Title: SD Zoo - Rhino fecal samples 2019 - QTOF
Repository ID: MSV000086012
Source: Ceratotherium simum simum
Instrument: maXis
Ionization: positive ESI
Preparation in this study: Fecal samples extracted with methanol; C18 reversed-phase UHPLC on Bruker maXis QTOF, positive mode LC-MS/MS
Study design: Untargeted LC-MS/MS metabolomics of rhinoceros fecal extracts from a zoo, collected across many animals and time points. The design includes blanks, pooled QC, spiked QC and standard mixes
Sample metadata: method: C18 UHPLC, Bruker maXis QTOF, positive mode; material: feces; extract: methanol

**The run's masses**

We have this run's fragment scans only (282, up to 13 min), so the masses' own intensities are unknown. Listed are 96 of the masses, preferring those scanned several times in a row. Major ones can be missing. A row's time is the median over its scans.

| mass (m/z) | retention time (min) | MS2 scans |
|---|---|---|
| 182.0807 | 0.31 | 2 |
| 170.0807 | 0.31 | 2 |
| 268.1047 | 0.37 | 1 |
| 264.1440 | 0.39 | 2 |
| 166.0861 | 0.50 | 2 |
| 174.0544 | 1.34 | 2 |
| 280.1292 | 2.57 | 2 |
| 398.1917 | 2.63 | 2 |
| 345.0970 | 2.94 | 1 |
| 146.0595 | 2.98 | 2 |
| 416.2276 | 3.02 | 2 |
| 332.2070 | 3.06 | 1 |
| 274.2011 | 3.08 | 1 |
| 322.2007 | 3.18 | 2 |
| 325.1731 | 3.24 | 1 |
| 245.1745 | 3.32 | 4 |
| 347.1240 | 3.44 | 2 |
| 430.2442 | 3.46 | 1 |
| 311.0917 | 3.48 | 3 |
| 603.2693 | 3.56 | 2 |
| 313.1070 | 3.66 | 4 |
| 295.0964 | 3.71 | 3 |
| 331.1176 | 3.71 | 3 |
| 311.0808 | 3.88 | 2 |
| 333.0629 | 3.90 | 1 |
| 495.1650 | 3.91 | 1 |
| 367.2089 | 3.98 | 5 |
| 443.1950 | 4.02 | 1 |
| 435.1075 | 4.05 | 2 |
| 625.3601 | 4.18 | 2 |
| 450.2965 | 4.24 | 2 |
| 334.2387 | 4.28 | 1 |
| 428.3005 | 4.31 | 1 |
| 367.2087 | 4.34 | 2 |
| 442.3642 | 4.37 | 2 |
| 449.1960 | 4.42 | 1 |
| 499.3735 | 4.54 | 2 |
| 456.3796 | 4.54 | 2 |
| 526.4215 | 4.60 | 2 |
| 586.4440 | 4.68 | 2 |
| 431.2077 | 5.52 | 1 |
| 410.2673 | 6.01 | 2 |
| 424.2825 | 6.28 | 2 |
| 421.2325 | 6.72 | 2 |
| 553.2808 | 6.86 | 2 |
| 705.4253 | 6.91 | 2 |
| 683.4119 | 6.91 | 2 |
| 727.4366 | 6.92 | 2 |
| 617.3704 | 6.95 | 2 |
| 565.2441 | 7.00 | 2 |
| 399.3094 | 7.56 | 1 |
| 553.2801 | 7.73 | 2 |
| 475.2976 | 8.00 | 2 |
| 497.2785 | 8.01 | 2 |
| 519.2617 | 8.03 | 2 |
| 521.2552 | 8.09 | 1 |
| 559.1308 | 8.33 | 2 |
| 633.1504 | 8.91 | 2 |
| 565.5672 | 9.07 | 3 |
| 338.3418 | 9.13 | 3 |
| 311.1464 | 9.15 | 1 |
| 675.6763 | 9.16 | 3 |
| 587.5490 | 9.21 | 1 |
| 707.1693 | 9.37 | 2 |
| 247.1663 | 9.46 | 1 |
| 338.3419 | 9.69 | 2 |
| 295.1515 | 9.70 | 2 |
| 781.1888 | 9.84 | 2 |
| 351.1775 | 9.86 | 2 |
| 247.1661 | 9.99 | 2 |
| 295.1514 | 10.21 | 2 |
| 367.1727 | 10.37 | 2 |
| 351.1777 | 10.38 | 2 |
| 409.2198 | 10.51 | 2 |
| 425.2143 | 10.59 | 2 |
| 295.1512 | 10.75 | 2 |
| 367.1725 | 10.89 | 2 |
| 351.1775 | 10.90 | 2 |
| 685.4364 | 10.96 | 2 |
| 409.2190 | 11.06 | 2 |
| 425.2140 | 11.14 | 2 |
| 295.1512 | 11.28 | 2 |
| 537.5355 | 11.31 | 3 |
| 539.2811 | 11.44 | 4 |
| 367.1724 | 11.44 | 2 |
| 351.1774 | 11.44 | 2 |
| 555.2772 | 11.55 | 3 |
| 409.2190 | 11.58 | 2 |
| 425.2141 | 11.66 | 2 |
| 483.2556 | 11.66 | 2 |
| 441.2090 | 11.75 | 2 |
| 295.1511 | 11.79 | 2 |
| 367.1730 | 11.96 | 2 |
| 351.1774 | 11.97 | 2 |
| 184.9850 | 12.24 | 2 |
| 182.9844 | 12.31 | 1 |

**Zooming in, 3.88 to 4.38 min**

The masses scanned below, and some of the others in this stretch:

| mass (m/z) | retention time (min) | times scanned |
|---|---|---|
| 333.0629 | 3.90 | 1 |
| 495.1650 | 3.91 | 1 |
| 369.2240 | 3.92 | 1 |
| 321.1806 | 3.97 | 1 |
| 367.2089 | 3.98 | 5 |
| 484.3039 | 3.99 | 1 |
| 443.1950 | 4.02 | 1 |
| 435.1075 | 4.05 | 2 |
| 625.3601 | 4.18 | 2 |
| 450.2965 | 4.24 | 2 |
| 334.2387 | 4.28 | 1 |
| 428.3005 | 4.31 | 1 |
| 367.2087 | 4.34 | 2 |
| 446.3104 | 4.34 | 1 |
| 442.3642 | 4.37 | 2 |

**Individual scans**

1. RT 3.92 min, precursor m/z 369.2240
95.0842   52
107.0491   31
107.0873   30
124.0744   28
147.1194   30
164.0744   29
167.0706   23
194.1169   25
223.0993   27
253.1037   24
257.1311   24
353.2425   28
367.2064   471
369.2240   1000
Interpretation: Tentative composition C18H34NaO6+. This scan alone may not settle the call.

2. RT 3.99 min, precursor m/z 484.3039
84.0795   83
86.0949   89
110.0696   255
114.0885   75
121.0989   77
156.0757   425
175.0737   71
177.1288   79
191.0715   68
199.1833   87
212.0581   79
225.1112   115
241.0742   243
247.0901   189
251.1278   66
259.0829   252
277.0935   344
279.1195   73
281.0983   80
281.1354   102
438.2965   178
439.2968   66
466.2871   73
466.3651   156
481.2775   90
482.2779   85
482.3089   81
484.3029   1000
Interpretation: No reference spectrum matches. Formula: undetermined. Precursor loses CH2O2 to 438.2965.

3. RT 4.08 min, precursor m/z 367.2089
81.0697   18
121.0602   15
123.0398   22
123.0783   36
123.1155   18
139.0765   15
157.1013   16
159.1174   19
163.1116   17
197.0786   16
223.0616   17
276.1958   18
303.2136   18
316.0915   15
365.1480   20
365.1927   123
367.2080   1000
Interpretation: C18H32NaO6+; most likely C18H32O6 as [M+Na]+. No structure assigned.

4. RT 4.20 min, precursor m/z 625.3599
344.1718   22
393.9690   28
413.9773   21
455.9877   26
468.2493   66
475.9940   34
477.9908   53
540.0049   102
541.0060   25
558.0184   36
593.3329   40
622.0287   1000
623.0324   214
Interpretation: Ion formula C34H49N4O7+; adduct and structure open. This scan alone may not settle the call. Some main peaks are unassigned, so the spectrum may be mixed.

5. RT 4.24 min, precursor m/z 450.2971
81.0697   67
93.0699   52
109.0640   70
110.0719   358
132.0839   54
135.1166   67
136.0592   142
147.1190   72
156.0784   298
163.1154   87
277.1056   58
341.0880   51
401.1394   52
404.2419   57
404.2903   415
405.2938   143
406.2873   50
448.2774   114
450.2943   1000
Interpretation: Tentative composition C24H40N3O5+. Confidence 0.61.
Fragment ions: m/z 81.0697 C6H9+; m/z 93.0699 C7H9+; m/z 109.0640 C7H9O+; m/z 110.0719 C5H8N3+; m/z 135.1166 C10H15+; m/z 404.2419 C23H34NO5+ (loss of CH6N2); m/z 404.2903 C23H38N3O3+ (loss of CH2O2); m/z 450.2943 C24H40N3O5+ (precursor)

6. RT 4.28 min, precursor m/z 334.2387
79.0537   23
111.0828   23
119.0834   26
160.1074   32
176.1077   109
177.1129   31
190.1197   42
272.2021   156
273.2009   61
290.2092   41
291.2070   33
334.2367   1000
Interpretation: Ion formula C20H32NO3+; adduct and structure open. This scan alone may not settle the call. Confidence 0.94.
Candidates for C20H28O3 [M+NH4]+, with the chance of each: Gestronol, CC(=O)C1(O)CCC2C3CCC4=CC(=O)CCC4C3CCC21C 0.23; other 0.77
Fragment ions: m/z 79.0537 C6H7+; m/z 176.1077 C11H14NO+; m/z 272.2021 C18H26NO+ (loss of C2H6O2); m/z 334.2367 C20H32NO3+ (precursor)

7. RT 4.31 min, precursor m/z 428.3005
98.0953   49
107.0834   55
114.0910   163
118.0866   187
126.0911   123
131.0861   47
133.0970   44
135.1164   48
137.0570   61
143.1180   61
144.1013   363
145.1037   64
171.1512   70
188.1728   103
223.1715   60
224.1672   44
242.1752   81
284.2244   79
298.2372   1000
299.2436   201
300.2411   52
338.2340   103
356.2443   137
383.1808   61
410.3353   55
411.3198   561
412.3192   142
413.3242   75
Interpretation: Tentative composition C23H42NO6+. Confidence 0.50.
Fragment ions: m/z 98.0953 C6H12N+; m/z 114.0910 C6H12NO+; m/z 118.0866 C5H12NO2+; m/z 126.0911 C7H12NO+; m/z 131.0861 C10H11+; m/z 135.1164 C10H15+; m/z 144.1013 C7H14NO2+; m/z 242.1752 C13H24NO3+; m/z 284.2244 C16H30NO3+; m/z 298.2372 C17H32NO3+; m/z 338.2340 C19H32NO4+ (loss of C4H10O2); m/z 356.2443 C19H34NO5+ (loss of C4H8O)

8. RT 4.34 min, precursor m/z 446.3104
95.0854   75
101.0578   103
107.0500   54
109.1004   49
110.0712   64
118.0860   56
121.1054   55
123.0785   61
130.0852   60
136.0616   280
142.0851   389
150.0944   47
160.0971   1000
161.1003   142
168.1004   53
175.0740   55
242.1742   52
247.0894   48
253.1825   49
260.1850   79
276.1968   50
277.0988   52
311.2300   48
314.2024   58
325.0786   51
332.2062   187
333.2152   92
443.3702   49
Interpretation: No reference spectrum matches. Formula: undetermined. By mass alone: 118.0860 C5H12NO2+, 107.0500 C7H7O+, 95.0854 C7H11+.

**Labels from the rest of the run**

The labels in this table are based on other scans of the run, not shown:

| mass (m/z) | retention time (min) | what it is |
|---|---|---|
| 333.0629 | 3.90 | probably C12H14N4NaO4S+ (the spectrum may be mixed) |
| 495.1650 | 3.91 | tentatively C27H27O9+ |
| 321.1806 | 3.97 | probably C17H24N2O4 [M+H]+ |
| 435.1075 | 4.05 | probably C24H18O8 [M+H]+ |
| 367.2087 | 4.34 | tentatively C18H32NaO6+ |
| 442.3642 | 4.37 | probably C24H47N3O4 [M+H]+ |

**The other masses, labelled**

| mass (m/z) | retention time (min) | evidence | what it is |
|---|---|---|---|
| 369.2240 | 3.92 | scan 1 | tentatively C18H34NaO6+ |
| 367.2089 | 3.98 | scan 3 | probably C18H32O6 [M+Na]+ |
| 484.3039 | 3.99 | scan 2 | unknown |
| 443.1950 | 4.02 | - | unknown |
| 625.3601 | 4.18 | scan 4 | probably C34H49N4O7+ (the spectrum may be mixed) |
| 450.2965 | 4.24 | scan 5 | tentatively C24H40N3O5+ |
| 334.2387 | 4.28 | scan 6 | probably C20H32NO3+ |
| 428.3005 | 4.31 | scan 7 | tentatively C23H42NO6+ |
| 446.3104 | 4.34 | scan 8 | unknown |